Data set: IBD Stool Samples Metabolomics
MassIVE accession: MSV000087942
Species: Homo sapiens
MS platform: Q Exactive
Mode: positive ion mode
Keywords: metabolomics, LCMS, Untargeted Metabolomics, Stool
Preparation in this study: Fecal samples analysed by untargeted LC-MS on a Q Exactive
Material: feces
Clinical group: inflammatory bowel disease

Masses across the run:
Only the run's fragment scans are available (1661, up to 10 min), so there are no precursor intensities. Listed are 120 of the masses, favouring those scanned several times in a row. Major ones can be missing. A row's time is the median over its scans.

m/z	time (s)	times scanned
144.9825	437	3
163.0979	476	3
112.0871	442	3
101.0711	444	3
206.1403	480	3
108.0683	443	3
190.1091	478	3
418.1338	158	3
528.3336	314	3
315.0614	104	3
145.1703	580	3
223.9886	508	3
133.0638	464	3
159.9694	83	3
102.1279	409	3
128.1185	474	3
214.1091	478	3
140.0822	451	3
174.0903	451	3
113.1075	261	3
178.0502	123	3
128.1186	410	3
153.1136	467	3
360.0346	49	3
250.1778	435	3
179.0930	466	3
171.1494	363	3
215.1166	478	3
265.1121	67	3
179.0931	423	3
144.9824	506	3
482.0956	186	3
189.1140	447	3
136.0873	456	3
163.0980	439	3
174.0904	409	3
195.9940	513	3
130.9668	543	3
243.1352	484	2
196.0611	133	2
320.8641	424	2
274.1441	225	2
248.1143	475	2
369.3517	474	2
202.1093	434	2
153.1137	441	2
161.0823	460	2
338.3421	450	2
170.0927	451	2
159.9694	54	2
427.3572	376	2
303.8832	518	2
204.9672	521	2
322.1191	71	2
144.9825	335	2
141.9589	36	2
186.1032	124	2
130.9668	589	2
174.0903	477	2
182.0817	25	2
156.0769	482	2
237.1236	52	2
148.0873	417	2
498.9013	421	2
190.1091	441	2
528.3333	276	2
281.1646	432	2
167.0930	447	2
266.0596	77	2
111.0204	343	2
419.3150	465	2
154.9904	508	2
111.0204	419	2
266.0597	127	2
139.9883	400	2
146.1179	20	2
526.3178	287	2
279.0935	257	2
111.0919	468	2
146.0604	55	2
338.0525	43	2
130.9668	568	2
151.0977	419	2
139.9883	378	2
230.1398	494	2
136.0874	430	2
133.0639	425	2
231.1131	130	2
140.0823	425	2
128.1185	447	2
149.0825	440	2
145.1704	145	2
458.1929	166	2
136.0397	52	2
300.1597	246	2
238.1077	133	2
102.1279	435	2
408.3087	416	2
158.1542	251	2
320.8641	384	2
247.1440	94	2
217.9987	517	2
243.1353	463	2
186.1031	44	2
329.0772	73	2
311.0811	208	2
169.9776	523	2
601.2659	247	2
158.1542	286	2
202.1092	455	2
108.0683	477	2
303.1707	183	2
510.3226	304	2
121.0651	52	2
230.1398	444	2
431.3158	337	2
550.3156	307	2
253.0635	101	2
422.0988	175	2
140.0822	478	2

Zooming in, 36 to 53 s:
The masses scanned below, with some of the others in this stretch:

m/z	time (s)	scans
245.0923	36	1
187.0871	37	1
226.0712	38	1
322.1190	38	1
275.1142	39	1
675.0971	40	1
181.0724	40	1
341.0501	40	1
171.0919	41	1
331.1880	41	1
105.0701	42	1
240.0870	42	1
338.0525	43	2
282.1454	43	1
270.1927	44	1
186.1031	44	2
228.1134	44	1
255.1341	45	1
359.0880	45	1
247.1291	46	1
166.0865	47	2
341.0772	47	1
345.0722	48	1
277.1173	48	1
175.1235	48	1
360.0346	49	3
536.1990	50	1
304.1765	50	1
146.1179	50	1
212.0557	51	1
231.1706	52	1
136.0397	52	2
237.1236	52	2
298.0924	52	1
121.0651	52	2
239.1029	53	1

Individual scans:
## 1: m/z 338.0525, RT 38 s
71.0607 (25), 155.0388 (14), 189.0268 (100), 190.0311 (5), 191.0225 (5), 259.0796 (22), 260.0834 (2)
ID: Best structure, with high confidence: famotidine, NC(N)=Nc1nc(CSCCC(N)=NS(N)(=O)=O)cs1 (C8H15N7O2S3, [M+H]+). Estimated probability 0.95. Likely class: Azoles.
Structure candidates for C8H15N7O2S3 [M+H]+, most likely first:
- famotidine, NC(N)=Nc1nc(CSCCC(N)=NS(N)(=O)=O)cs1: 0.95
- not listed: 0.05
Assigned peaks:
- m/z 71.0607 C3H7N2+
- m/z 155.0388 C5H7N4S+ from *Cc1csc(N=C(N)N)n1
- m/z 189.0268 C5H9N4S2+ from *SCc1csc(N=C(N)N)n1
- m/z 259.0796 C8H15N6S2+ from *N=C(N)CCSCc1csc(N=C(N)N)n1

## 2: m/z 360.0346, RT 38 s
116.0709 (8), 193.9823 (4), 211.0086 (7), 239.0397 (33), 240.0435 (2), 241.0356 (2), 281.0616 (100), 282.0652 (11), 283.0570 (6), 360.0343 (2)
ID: Level 2: famotidine | C8H15N7O2S3 | [M+Na]+ | NC(N)=Nc1nc(CSCCC(N)=NS(N)(=O)=O)cs1.
Assigned peaks:
- m/z 193.9823 C5H5N3NaS2+
- m/z 211.0086 C5H8N4NaS2+
- m/z 239.0397 C7H12N4NaS2+
- m/z 281.0616 C8H14N6NaS2+
- m/z 360.0343 precursor

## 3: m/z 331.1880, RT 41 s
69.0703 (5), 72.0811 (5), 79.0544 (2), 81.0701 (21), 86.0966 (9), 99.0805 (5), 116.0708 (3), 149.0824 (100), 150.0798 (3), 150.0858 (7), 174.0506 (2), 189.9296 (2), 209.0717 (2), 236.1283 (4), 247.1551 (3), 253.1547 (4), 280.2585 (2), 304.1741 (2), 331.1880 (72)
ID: Ranked ion formulas (unconfirmed): C16H23N6O2+, score 0.32. Fragments with one fitting formula: 149.0824 C7H9N4+, 86.0966 C5H12N+, 81.0701 C6H9+, 72.0811 C4H10N+.

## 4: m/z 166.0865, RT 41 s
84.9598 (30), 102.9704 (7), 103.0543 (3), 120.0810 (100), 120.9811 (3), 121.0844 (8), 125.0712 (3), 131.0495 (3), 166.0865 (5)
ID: Ion formula C9H12NO2+; adduct and structure open. Possibly formed in the source. Estimated probability 1.00.
Assigned peaks:
- m/z 120.0810 C8H10N+
- m/z 166.0865 precursor

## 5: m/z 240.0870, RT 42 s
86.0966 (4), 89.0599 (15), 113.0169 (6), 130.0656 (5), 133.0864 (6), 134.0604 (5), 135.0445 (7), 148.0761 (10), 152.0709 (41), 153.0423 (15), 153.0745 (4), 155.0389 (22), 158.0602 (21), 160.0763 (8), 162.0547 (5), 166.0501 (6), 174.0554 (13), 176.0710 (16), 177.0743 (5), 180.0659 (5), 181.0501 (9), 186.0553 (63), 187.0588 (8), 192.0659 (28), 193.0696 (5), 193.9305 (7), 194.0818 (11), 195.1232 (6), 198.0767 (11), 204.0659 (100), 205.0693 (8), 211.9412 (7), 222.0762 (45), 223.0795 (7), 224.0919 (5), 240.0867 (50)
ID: Likely formula C11H13NO5 ([M+H]+, ion C11H14NO5+). Estimated probability 0.72.
Assigned peaks:
- m/z 89.0599 C4H9O2+
- m/z 130.0656 C9H8N+
- m/z 134.0604 C8H8NO+
- m/z 135.0445 C8H7O2+
- m/z 148.0761 C9H10NO+
- m/z 152.0709 C8H10NO2+
- m/z 153.0423 C7H7NO3+•
- m/z 158.0602 C10H8NO+
- m/z 160.0763 C10H10NO+
- m/z 162.0547 C9H8NO2+
- m/z 166.0501 C8H8NO3+
- m/z 174.0554 C10H8NO2+
- m/z 176.0710 C10H10NO2+
- m/z 180.0659 C9H10NO3+
- m/z 181.0501 C9H9O4+
- m/z 186.0553 C11H8NO2+
- m/z 192.0659 C10H10NO3+
- m/z 194.0818 C10H12NO3+
- m/z 198.0767 C9H12NO4+
- m/z 204.0659 C11H10NO3+
- m/z 222.0762 C11H12NO4+
- m/z 240.0867 precursor

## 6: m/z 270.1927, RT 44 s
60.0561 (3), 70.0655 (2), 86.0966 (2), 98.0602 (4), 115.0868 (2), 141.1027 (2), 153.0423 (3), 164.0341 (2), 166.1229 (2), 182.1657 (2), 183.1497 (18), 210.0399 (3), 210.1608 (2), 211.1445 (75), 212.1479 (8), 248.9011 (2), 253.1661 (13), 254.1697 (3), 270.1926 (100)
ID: Tentatively cyclo(L-Leu-Arg), CC(C)CC1NC(=O)C(CCCNC(=N)N)NC1=O or a related isomer (C12H23N5O2, [M+H]+). Estimated probability 0.51. Likely class: Carboxylic acids and derivatives.
Structure candidates for C12H23N5O2 [M+H]+, most likely first:
- cyclo(L-Leu-Arg), CC(C)CC1NC(=O)C(CCCNC(=N)N)NC1=O: 0.36
- CCC(C)C1NC(=O)C(CCCNC(=N)N)NC1=O (in silico): 0.08
- not listed: 0.56
Assigned peaks:
- m/z 98.0602 C5H8NO+
- m/z 183.1497 C10H19N2O+
- m/z 211.1445 C11H19N2O2+
- m/z 253.1661 C12H21N4O2+
- m/z 270.1926 precursor

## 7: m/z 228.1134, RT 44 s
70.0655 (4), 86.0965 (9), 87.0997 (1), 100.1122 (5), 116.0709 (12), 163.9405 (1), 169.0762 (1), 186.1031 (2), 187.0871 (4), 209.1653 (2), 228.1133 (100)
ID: Tentative composition C13H14N3O+. This spectrum alone may not be enough to confirm it.

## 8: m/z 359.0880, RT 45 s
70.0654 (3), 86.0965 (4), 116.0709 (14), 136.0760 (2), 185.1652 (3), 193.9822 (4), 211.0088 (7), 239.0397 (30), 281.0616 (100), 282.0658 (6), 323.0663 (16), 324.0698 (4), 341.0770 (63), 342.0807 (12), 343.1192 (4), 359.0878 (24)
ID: Losses from the precursor: H2O to 341.0770, 2 H2O to 323.0663. Fragments with one fitting formula: 116.0709 C5H10NO2+.

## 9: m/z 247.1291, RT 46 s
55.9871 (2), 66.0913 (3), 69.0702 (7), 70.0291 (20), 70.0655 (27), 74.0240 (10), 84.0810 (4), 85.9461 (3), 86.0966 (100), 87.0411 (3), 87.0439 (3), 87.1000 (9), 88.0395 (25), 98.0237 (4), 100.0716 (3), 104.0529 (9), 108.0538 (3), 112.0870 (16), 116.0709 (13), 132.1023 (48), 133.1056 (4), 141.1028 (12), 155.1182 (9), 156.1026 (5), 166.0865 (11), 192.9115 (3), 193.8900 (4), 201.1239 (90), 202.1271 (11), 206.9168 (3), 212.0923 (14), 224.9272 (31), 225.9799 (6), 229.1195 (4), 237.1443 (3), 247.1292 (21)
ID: Likely formula C10H18N2O5 ([M+H]+, ion C10H19N2O5+). Estimated probability 0.93.
Structure candidates for C10H18N2O5 [M+H]+, most likely first:
- beta-Aspartylleucine, CC(C)CC(NC(=O)CC(N)C(=O)O)C(=O)O: 0.43
- Asp-Ile, CCC(C)C(NC(=O)C(N)CC(=O)O)C(=O)O: 0.03
- not listed: 0.54
Assigned peaks:
- m/z 69.0702 C5H9+
- m/z 70.0291 C3H4NO+
- m/z 70.0655 C4H8N+
- m/z 74.0240 C2H4NO2+
- m/z 86.0966 C5H12N+
- m/z 88.0395 C3H6NO2+
- m/z 98.0237 C4H4NO2+
- m/z 116.0709 C5H10NO2+
- m/z 132.1023 C6H14NO2+
- m/z 141.1028 C7H13N2O+
- m/z 155.1182 C8H15N2O+
- m/z 156.1026 C8H14NO2+
- m/z 166.0865 C9H12NO2+
- m/z 201.1239 C9H17N2O3+
- m/z 212.0923 C10H14NO4+
- m/z 247.1292 precursor

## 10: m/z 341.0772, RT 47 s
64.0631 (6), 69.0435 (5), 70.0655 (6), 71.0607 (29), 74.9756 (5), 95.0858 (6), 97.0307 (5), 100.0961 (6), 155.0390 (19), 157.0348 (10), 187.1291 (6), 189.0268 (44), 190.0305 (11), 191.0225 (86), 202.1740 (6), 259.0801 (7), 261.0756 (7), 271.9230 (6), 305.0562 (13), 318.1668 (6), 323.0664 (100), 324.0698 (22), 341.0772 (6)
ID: Losses from the precursor: H2O to 323.0664, 2 H2O to 305.0562. Fragments with one fitting formula: 95.0858 C7H11+, 71.0607 C3H7N2+, 70.0655 C4H8N+.

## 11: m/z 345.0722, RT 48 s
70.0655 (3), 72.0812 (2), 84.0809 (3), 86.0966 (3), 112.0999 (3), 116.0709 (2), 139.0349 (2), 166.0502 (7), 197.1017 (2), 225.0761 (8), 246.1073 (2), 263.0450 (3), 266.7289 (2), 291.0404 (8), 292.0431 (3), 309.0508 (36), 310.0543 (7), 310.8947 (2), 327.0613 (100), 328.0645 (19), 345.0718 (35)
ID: Tentative composition C16H13N2O7+. Estimated probability 0.60.
Assigned peaks:
- m/z 166.0502 C8H8NO3+
- m/z 309.0508 C16H9N2O5+
- m/z 327.0613 C16H11N2O6+
- m/z 345.0718 precursor

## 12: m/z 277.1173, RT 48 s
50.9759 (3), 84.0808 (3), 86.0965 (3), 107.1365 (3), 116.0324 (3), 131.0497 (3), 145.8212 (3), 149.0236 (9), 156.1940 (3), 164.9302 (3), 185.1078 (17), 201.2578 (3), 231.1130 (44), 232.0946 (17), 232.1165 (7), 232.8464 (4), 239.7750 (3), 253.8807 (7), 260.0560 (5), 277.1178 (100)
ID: Losses from the precursor: CH2O2 to 231.1130. Fragments with one fitting formula: 86.0965 C5H12N+, 84.0808 C5H10N+.

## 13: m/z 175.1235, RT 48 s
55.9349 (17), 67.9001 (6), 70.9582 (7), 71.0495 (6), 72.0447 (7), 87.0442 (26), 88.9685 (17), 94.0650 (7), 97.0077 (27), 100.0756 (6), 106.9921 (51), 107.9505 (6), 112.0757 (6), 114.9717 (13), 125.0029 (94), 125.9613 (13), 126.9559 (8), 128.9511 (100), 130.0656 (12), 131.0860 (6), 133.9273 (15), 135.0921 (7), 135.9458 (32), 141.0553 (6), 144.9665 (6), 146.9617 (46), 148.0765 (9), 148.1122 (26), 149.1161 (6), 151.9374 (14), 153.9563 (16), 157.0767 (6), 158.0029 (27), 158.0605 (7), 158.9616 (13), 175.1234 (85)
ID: Tentative composition C11H15N2+. Possibly formed in the source. Some main peaks are unassigned, so the spectrum may be mixed.

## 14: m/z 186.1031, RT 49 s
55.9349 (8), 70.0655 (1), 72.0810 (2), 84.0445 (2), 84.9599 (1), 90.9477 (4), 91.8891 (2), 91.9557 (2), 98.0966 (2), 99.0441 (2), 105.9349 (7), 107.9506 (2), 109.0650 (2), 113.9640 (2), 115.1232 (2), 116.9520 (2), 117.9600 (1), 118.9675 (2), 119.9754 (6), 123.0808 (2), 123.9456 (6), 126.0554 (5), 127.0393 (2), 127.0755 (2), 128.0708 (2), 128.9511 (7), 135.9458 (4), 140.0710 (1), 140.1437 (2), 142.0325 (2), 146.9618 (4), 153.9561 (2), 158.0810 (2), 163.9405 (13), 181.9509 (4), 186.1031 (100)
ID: Fragments with one fitting formula: 123.0808 C8H11O+, 109.0650 C7H9O+, 98.0966 C6H12N+, 72.0810 C4H10N+, 70.0655 C4H8N+.

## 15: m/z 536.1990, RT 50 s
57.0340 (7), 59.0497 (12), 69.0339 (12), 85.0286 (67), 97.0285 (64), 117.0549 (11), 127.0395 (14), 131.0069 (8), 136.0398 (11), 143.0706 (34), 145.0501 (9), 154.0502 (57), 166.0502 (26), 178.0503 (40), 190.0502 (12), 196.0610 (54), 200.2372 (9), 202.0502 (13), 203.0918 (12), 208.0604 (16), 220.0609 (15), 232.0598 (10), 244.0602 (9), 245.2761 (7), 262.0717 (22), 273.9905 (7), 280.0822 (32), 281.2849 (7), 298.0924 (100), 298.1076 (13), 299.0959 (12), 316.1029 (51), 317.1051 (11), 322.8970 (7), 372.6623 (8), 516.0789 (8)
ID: Ranked ion formulas (unconfirmed): C22H34NO14+, score 0.33. Fragments with one fitting formula: 154.0502 C7H8NO3+, 145.0501 C6H9O4+, 143.0706 C7H11O3+, 127.0395 C6H7O3+, 117.0549 C5H9O3+, 97.0285 C5H5O2+, 85.0286 C4H5O2+, 69.0339 C4H5O+, 59.0497 C3H7O+, 57.0340 C3H5O+.

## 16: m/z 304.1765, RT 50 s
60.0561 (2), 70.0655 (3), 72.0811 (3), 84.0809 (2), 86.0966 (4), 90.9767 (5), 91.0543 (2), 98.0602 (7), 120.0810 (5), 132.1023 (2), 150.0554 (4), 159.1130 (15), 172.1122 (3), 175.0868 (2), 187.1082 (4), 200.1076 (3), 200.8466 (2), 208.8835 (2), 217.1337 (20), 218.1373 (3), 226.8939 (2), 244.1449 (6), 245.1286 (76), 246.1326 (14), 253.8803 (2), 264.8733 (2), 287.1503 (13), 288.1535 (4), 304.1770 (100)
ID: Likely N=C(N)NCCCC1NC(=O)C(Cc2ccccc2)NC1=O or a close isomer (C15H21N5O2, [M+H]+). Estimated probability 0.75.
Assigned peaks:
- m/z 86.0966 C5H12N+
- m/z 98.0602 C5H8NO+
- m/z 120.0810 C8H10N+
- m/z 150.0554 C8H8NO2+
- m/z 159.1130 C7H15N2O2+
- m/z 217.1337 C13H17N2O+
- m/z 244.1449 C14H18N3O+
- m/z 245.1286 C14H17N2O2+
- m/z 287.1503 C15H19N4O2+
- m/z 304.1770 precursor

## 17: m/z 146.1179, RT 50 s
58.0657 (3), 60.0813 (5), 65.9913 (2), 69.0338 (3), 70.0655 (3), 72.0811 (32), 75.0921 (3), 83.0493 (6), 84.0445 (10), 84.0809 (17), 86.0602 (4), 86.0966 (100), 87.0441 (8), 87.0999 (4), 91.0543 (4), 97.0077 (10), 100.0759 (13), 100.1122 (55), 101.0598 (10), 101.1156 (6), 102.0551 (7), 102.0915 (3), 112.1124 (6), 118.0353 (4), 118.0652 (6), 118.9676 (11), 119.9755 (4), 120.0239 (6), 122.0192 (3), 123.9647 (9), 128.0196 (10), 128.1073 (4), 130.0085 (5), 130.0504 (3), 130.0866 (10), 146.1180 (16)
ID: Ion formula C7H16NO2+; adduct and structure open. Estimated probability 1.00. Likely class: Carboxylic acids and derivatives.
Assigned peaks:
- m/z 60.0813 C3H10N+
- m/z 72.0811 C4H10N+
- m/z 83.0493 C5H7O+
- m/z 84.0445 C4H6NO+
- m/z 84.0809 C5H10N+
- m/z 86.0602 C4H8NO+
- m/z 86.0966 C5H12N+
- m/z 87.0441 C4H7O2+
- m/z 100.0759 C5H10NO+
- m/z 100.1122 C6H14N+
- m/z 101.0598 C5H9O2+
- m/z 102.0551 C4H8NO2+
- m/z 130.0866 C6H12NO2+
- m/z 146.1180 precursor

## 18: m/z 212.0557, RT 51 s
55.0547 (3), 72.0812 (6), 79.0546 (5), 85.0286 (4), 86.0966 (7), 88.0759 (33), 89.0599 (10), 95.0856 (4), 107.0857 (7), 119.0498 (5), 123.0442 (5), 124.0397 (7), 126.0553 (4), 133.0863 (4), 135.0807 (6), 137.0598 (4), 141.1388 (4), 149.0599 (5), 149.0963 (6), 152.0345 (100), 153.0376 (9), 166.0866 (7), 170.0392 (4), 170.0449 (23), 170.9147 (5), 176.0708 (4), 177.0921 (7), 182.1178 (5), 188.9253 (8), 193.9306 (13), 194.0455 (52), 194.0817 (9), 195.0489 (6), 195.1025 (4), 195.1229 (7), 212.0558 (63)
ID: Likely formula C9H9NO5 ([M+H]+, ion C9H10NO5+). Estimated probability 0.97. Likely class: Benzene and substituted derivatives.
Assigned peaks:
- m/z 79.0546 C6H7+
- m/z 119.0498 C8H7O+
- m/z 123.0442 C7H7O2+
- m/z 124.0397 C6H6NO2+
- m/z 126.0553 C6H8NO2+
- m/z 137.0598 C8H9O2+
- m/z 152.0345 C7H6NO3+
- m/z 170.0449 C7H8NO4+
- m/z 194.0455 C9H8NO4+
- m/z 212.0558 precursor

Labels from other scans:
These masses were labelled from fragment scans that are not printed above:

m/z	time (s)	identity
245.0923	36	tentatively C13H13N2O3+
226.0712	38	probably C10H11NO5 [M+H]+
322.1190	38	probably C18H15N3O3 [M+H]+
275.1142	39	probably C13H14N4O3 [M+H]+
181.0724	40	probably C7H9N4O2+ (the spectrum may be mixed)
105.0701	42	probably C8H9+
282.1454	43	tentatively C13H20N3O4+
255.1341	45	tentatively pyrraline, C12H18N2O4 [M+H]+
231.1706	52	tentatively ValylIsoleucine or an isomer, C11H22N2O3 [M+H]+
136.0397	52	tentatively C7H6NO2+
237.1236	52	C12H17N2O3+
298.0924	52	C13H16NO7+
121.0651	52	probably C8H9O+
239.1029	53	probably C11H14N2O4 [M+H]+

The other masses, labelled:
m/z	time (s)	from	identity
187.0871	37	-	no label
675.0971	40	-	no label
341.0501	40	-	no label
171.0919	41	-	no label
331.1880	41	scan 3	no label
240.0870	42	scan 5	probably C11H13NO5 [M+H]+
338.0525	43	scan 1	famotidine, C8H15N7O2S3 [M+H]+
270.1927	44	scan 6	tentatively cyclo(L-Leu-Arg) or an isomer, C12H23N5O2 [M+H]+
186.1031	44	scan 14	no label
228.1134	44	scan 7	tentatively C13H14N3O+
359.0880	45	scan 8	no label
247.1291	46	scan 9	probably C10H18N2O5 [M+H]+
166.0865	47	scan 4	C9H12NO2+
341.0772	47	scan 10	no label
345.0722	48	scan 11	tentatively C16H13N2O7+
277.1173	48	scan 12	no label
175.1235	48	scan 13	tentatively C11H15N2+ (the spectrum may be mixed)
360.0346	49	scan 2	putatively famotidine, C8H15N7O2S3 [M+Na]+
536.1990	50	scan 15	no label
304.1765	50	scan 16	likely N=C(N)NCCCC1NC(=O)C(Cc2ccccc2)NC1=O or an isomer, C15H21N5O2 [M+H]+
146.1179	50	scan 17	C7H16NO2+
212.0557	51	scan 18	probably C9H9NO5 [M+H]+